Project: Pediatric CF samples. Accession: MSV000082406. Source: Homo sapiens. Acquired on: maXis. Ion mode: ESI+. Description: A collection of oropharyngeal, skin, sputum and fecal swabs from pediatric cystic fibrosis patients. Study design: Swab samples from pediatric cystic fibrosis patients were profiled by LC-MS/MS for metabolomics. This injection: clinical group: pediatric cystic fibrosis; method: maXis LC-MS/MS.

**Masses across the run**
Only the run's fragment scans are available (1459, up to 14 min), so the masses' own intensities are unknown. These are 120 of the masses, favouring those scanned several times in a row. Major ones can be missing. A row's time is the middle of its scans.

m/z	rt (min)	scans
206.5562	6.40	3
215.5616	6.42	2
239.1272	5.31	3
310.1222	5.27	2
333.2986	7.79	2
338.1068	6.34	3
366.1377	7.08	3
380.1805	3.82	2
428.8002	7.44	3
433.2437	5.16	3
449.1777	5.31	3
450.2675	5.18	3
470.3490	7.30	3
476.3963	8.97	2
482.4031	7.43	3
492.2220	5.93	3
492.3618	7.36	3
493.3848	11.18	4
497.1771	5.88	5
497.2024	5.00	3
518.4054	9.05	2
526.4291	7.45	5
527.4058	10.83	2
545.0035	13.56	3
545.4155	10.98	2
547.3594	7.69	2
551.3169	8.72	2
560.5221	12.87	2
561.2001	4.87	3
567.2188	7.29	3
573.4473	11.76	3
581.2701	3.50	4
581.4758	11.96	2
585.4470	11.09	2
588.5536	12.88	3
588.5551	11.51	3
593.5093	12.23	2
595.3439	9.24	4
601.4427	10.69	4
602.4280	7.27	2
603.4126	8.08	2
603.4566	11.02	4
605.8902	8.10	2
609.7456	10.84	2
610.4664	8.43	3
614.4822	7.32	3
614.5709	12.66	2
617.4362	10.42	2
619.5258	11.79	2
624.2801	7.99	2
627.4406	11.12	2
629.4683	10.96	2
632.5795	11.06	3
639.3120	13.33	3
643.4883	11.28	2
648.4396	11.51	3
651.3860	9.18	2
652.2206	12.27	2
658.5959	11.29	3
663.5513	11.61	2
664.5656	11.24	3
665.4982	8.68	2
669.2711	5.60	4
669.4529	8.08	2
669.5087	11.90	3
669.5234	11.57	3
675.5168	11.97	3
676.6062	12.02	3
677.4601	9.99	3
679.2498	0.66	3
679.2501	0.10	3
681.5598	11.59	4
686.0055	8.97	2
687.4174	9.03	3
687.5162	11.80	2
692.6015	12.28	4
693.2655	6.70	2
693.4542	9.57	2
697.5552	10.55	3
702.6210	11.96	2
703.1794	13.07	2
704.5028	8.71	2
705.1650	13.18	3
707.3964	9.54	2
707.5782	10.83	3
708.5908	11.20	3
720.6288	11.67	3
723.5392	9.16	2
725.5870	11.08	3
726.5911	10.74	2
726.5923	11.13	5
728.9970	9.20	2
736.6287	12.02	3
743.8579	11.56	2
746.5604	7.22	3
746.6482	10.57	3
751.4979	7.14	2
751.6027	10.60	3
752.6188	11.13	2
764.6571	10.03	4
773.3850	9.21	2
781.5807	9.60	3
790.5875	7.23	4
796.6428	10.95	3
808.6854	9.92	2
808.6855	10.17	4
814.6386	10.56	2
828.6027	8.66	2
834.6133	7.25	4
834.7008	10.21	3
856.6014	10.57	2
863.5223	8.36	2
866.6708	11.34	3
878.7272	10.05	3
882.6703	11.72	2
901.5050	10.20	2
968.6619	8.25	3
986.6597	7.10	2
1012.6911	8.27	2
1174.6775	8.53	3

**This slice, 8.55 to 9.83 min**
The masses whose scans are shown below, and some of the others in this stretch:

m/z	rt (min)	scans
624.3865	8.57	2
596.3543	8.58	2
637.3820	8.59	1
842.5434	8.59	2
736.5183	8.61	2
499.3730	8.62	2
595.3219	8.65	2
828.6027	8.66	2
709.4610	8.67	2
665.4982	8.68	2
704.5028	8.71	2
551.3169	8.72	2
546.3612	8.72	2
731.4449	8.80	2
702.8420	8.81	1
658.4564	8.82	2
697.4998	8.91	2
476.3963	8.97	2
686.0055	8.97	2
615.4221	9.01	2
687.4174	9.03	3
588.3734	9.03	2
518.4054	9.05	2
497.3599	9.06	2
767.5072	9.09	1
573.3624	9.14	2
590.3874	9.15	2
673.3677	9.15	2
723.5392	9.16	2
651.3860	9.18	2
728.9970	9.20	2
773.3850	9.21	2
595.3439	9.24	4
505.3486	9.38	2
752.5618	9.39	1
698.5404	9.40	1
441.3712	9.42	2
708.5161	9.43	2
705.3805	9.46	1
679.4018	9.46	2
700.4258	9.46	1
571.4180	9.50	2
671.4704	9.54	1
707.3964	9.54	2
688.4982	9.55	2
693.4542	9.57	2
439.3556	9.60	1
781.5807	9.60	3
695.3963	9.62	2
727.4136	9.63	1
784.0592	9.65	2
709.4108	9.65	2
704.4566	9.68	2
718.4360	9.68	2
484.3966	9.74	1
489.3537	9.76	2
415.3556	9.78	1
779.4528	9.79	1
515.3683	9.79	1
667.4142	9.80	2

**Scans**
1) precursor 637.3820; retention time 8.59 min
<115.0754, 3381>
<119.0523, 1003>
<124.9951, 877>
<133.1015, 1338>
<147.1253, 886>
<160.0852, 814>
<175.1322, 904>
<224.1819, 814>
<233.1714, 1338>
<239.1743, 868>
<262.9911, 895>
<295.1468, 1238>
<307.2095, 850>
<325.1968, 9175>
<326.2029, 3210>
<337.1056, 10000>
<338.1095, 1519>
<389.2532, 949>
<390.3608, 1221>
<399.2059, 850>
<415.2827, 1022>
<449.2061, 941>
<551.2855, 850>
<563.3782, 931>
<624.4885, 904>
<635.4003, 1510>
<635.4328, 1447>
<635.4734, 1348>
Low-mass fragments fit 133.1015 C10H13+, 115.0754 C6H11O2+.

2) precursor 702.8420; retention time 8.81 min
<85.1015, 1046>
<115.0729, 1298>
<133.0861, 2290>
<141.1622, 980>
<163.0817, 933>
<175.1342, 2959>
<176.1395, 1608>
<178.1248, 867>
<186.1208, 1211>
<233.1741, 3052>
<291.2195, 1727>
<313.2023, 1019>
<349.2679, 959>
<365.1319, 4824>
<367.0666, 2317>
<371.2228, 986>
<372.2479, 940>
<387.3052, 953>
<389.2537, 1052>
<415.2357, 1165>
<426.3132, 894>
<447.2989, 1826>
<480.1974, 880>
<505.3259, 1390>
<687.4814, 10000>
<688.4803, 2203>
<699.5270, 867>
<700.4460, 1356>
Low-mass fragments fit 133.0861 C6H13O3+, 85.1015 C6H13+. Commonly read as 133.0861 (polyethylene glycol unit), though other structures fit.

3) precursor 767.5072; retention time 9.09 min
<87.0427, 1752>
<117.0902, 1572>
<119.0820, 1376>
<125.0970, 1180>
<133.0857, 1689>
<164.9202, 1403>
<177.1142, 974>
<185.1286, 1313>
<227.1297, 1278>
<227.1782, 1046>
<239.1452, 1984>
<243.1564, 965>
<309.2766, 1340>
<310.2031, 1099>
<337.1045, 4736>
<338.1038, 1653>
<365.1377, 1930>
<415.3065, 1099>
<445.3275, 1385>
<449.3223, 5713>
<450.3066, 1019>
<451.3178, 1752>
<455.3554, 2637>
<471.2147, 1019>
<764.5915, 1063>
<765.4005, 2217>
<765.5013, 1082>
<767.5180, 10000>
Low-mass fragments fit 133.0857 C6H13O3+. Commonly read as 133.0857 (polyethylene glycol unit), though other structures fit.

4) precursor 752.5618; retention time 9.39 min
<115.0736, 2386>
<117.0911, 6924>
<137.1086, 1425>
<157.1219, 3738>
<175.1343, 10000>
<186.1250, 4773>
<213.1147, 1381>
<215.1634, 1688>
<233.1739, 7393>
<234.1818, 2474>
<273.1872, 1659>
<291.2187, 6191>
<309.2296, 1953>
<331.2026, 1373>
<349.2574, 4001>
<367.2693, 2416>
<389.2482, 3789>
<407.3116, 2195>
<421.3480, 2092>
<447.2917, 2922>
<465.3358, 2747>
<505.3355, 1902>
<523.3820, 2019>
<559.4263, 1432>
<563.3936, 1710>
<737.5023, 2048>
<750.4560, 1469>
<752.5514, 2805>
Low-mass fragments fit 157.1219 C9H17O2+, 117.0911 C6H13O2+.

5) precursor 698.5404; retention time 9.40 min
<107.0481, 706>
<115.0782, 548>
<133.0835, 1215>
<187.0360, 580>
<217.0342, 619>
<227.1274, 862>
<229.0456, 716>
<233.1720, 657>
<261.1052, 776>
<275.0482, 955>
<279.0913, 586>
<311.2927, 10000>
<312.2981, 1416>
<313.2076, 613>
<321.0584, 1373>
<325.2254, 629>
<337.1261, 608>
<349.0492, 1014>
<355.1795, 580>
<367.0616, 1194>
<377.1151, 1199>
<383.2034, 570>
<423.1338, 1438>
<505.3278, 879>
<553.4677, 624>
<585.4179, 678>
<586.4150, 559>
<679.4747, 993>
Likely formula C36H72O11 ([M+NH4]+, ion C36H76NO11+).
Candidates for C36H72O11 [M+NH4]+, with the chance of each:
- CCCCCCCCCCCCCCCCCC(=O)OCCOCCOCCOCCOCCOCCOCCOCCOCCO (0.38)
- none of these (0.62)
Fragment ions:
- 107.0481 = C7H7O+
- 217.0342 = C8H9O7+
- 227.1274 = C12H19O4+
- 311.2927 = C20H39O2+
- 383.2034 = C20H31O7+
- 585.4179 = C29H61O11+
- 586.4150 = C28H60NO11+

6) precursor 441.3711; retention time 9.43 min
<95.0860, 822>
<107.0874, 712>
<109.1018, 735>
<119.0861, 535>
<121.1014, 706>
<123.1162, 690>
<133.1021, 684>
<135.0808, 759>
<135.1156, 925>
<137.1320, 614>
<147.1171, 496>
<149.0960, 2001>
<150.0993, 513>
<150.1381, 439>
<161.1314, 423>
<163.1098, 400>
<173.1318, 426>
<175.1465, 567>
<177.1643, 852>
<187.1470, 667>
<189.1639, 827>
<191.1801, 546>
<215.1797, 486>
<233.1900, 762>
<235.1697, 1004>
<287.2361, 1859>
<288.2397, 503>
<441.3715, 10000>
[M+H]+ of C30H48O2, probably 11-oxo-alpha-amyrin, CC1CCC2(C)CCC3(C)C(=CC(=O)C4C5(C)CCC(O)C(C)(C)C5CCC43C)C2C1C. Class: Prenol lipids.
Candidates for C30H48O2 [M+H]+, with the chance of each:
- 11-oxo-alpha-amyrin, CC1CCC2(C)CCC3(C)C(=CC(=O)C4C5(C)CCC(O)C(C)(C)C5CCC43C)C2C1C (0.71)
- 11-oxo-beta-amyrin, CC1(C)CCC2(C)CCC3(C)C(=CC(=O)C4C5(C)CCC(O)C(C)(C)C5CCC43C)C2C1 (0.16)
- none of these (0.13)
Fragment ions:
- 95.0860 = C7H11+
- 109.1018 = C8H13+
- 119.0861 = C9H11+
- 121.1014 = C9H13+
- 123.1162 = C9H15+
- 135.0808 = C9H11O+
- 135.1156 = C10H15+
- 137.1320 = C10H17+
- 147.1171 = C11H15+
- 149.0960 = C10H13O+
- 161.1314 = C12H17+
- 173.1318 = C13H17+
- 187.1470 = C14H19+
- 189.1639 = C14H21+
- 215.1797 = C16H23+
- 233.1900 = C16H25O+
- 235.1697 = C15H23O2+
- 287.2361 = C20H31O+
- 441.3715 = precursor

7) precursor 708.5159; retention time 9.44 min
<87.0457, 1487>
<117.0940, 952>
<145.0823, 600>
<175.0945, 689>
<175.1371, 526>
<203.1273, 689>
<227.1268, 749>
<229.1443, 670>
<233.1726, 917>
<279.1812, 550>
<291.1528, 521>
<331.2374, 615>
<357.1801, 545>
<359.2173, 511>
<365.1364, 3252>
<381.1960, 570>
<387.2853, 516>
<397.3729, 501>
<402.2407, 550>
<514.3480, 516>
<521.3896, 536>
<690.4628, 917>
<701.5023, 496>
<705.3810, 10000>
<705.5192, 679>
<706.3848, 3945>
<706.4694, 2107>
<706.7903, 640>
Ion formula probably C37H75NO9P+. A better scan would help confirm this. Some main peaks are unassigned, so the spectrum may be mixed.

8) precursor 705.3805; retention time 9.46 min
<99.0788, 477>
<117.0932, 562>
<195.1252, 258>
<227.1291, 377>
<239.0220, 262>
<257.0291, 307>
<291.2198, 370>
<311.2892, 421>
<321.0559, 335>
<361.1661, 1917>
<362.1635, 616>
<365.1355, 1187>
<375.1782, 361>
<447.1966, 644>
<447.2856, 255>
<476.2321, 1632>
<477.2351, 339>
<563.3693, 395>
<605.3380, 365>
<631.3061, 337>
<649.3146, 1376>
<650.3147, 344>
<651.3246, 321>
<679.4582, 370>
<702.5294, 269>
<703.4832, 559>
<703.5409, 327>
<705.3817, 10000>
Ion formula probably C36H58NaO12+. A better scan would help confirm this.

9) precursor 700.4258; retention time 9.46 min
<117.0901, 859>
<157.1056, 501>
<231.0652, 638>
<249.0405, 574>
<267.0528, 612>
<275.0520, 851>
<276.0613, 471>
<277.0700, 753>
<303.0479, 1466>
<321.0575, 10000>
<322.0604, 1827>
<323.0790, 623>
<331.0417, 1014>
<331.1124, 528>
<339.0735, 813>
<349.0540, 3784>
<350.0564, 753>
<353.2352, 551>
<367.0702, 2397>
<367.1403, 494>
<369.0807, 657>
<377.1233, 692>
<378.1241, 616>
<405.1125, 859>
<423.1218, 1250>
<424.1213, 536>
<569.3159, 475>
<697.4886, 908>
Ion formula probably C36H62NO12+. A better scan would help confirm this.

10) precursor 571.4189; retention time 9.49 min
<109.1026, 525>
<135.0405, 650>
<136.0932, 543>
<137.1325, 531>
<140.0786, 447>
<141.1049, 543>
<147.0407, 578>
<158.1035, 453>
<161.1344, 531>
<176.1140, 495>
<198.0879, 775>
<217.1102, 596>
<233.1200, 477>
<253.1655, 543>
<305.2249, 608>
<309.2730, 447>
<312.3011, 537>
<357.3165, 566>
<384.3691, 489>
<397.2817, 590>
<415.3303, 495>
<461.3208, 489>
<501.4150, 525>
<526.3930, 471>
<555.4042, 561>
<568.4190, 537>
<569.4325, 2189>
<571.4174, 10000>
Low-mass fragments fit 137.1325 C10H17+.

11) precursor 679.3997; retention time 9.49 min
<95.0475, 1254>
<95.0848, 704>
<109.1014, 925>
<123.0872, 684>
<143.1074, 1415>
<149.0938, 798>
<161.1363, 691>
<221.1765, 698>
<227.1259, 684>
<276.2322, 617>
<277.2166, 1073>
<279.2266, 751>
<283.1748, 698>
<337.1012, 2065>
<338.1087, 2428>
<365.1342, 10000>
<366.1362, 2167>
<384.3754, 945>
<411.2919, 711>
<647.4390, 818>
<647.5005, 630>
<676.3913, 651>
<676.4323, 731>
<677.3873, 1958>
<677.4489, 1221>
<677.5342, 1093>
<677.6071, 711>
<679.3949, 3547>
Low-mass fragments fit 109.1014 C8H13+, 95.0848 C7H11+.

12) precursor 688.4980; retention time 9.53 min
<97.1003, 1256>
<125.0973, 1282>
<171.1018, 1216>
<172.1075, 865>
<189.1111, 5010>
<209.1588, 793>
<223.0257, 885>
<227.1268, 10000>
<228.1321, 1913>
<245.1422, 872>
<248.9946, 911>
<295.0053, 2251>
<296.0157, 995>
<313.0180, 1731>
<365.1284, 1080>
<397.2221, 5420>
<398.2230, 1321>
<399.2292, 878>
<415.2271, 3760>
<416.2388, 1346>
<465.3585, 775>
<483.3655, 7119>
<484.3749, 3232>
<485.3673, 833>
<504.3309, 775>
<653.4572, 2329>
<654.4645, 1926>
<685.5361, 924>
Ion formula probably C37H70NO10+.
Fragment ions:
- 97.1003 = C7H13+
- 171.1018 = C9H15O3+
- 189.1111 = C9H17O4+
- 227.1268 = C12H19O4+
- 416.2388 = C21H36O8+•
- 465.3585 = C28H49O5+
- 483.3655 = C28H51O6+
- 653.4572 = C37H65O9+ loss of H2O + NH3

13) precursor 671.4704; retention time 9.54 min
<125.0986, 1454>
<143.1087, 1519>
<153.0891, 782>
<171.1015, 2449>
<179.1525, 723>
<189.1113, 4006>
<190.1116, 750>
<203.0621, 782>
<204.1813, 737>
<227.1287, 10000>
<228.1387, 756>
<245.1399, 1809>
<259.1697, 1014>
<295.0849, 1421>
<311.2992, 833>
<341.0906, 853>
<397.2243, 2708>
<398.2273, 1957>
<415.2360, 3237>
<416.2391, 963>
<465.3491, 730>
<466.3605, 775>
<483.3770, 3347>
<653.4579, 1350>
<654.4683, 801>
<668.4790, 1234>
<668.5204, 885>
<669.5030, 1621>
The ion is C37H67O10+. A better scan would help confirm this.

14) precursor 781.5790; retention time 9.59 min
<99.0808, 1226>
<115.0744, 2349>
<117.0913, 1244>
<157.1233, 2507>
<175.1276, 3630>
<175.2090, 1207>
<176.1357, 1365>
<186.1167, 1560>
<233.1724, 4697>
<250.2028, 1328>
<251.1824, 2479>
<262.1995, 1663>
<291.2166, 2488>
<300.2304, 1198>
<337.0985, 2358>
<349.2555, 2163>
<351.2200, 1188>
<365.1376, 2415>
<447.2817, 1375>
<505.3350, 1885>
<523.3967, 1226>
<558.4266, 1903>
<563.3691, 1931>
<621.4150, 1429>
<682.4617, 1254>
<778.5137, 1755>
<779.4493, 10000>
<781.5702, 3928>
Low-mass fragments fit 117.0913 C6H13O2+, 99.0808 C6H11O+.

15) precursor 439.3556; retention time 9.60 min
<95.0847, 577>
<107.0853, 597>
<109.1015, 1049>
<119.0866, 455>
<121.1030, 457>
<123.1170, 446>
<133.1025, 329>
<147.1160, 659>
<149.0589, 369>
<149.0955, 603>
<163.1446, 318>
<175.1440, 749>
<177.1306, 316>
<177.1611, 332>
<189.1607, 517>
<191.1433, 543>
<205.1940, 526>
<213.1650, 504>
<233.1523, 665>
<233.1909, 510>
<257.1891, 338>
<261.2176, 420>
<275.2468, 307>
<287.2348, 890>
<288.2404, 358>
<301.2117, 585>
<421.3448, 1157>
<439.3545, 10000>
The ion is C30H47O2+.

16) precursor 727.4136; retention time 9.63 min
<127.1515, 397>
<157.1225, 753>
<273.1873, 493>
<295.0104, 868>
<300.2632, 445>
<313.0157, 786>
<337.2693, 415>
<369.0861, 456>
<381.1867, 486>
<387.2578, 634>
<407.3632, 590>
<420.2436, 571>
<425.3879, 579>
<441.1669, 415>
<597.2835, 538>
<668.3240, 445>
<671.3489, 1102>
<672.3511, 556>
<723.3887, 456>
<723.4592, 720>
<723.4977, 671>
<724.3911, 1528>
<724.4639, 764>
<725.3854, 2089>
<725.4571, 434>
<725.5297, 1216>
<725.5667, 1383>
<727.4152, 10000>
Precursor loses C4H8 to 671.3489. Low-mass fragments fit 157.1225 C9H17O2+.

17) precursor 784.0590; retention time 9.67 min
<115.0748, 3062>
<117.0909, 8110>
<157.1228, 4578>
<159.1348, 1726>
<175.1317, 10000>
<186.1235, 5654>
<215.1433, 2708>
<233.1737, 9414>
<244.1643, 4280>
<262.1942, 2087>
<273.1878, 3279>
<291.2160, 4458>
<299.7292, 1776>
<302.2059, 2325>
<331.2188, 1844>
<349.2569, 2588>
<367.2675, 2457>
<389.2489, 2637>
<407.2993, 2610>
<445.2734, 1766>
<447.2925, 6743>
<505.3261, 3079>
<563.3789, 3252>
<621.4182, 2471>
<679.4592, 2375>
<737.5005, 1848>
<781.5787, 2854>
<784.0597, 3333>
Low-mass fragments fit 117.0909 C6H13O2+.

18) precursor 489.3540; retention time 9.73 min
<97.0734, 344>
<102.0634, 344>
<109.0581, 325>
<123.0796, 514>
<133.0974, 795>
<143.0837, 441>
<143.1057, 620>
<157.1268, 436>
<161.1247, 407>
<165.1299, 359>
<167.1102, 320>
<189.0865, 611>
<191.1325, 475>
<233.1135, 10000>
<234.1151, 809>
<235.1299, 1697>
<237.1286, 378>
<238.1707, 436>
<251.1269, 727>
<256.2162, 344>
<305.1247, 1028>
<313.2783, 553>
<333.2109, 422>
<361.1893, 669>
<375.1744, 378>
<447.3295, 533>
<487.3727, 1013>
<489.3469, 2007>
Likely formula C28H50O5 ([M+Na]+, ion C28H50NaO5+). A better scan would help confirm this.
Fragment ions:
- 123.0796 = C8H11O+
- 143.1057 = C8H15O2+
- 233.1135 = C12H18NaO3+
- 235.1299 = C12H20NaO3+
- 251.1269 = C14H19O4+

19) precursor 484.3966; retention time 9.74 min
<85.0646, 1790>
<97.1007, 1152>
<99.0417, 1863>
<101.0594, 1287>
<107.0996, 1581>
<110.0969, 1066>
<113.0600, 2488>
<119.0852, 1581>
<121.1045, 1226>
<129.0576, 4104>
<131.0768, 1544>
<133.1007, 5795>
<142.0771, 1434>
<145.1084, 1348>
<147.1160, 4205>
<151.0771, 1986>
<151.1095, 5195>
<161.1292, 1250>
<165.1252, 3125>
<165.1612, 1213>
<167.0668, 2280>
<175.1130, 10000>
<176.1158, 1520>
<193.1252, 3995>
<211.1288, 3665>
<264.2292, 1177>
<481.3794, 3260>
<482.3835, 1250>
Appears at about the same time as scan 18, and the two masses fit one molecule, C28H50O5, as [M+Na]+ there and [M+NH4]+ here. That would make the ion C28H54NO5+.

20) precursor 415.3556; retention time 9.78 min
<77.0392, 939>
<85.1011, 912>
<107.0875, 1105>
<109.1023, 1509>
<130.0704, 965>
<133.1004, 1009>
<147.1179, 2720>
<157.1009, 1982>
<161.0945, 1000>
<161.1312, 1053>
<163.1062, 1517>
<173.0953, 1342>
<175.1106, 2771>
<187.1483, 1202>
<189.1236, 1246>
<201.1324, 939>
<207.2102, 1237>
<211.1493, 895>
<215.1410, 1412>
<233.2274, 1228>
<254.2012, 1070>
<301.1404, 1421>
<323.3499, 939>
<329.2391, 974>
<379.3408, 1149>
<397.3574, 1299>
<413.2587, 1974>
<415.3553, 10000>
Ion formula probably C28H47O2+.

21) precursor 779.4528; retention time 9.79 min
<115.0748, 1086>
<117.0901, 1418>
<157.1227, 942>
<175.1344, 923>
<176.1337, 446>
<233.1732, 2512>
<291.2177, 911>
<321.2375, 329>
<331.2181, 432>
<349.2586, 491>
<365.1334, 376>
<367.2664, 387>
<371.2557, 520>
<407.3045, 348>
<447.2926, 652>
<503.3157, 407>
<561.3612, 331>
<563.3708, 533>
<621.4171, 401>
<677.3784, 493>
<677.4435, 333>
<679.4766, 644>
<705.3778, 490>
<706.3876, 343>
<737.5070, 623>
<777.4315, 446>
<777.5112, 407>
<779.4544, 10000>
Low-mass fragments fit 157.1227 C9H17O2+.

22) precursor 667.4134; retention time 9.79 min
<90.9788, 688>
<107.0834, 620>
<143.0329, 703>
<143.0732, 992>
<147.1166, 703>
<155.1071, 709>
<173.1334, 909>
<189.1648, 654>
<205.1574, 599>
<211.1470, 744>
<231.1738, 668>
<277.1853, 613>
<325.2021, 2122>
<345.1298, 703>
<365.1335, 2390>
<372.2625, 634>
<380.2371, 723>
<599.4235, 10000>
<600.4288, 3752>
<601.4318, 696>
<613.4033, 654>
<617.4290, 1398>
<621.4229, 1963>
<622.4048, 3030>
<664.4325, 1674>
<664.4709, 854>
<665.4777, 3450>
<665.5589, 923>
Ion formula probably C38H60NaO8+. A better scan would help confirm this.

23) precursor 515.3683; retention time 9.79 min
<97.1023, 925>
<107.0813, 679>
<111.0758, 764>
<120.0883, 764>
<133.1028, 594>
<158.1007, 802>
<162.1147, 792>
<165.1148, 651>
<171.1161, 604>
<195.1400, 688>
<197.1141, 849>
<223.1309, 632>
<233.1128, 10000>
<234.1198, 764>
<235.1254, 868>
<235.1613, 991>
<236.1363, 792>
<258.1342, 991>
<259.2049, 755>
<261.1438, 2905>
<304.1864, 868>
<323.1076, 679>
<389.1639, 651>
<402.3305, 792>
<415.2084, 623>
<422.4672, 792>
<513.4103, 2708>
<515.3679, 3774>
Low-mass fragments fit 171.1161 C13H15+, 107.0813 C3H11N2O2+.

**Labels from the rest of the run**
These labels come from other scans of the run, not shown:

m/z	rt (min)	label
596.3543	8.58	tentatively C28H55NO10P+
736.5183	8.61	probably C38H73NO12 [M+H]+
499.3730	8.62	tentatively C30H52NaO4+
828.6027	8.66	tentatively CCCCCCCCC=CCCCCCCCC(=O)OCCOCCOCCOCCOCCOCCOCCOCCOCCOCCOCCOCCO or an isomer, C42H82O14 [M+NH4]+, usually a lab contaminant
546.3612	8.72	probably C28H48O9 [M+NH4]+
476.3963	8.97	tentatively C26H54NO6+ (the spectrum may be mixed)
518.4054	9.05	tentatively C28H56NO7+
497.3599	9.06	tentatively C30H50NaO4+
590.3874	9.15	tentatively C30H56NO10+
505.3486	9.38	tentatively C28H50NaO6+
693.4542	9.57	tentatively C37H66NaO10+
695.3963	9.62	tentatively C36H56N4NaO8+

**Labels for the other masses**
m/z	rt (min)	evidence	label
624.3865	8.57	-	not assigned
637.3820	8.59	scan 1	not assigned
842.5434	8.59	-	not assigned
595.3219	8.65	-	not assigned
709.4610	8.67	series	likely an ethoxylated polymer, one of a series 44.026 Da apart in neutral mass
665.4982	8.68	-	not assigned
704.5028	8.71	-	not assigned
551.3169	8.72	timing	probably [M+Na]+ of the molecule that gives 546.3612 (C28H48O9)
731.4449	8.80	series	likely an ethoxylated polymer, one of a series 44.026 Da apart in neutral mass
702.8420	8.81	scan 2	not assigned
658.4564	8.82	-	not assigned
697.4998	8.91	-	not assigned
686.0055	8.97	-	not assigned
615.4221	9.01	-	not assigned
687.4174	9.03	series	likely an ethoxylated polymer, one of a series 44.026 Da apart in neutral mass
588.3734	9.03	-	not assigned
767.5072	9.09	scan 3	not assigned
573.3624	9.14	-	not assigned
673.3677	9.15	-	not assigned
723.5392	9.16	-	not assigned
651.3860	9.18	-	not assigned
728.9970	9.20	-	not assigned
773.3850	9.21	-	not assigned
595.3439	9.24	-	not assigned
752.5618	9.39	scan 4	not assigned
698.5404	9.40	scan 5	probably C36H72O11 [M+NH4]+
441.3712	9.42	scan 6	likely 11-oxo-alpha-amyrin, C30H48O2 [M+H]+
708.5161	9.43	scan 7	tentatively C37H75NO9P+ (the spectrum may be mixed)
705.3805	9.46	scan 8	tentatively C36H58NaO12+
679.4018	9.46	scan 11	not assigned
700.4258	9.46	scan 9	tentatively C36H62NO12+
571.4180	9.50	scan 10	not assigned
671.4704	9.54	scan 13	probably C37H67O10+
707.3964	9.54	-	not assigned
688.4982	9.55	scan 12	tentatively C37H70NO10+
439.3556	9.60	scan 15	probably C30H47O2+
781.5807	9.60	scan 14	not assigned
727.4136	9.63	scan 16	not assigned
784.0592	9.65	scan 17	not assigned
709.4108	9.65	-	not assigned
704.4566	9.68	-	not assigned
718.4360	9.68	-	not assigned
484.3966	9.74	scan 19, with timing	probably [M+NH4]+ of the molecule that gives 489.3537 (C28H50O5)
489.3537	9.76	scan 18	probably C28H50O5 [M+Na]+
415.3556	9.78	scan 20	tentatively C28H47O2+
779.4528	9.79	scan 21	not assigned
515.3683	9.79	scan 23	not assigned
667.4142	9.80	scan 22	tentatively C38H60NaO8+

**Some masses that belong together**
- At 8.72 min, 2 masses probably come from one molecule, C28H48O9: 546.3612 [M+NH4]+ and 551.3169 [M+Na]+.
- At 9.76 min, 2 masses probably come from one molecule, C28H50O5: 489.3537 [M+Na]+ and 484.3966 [M+NH4]+.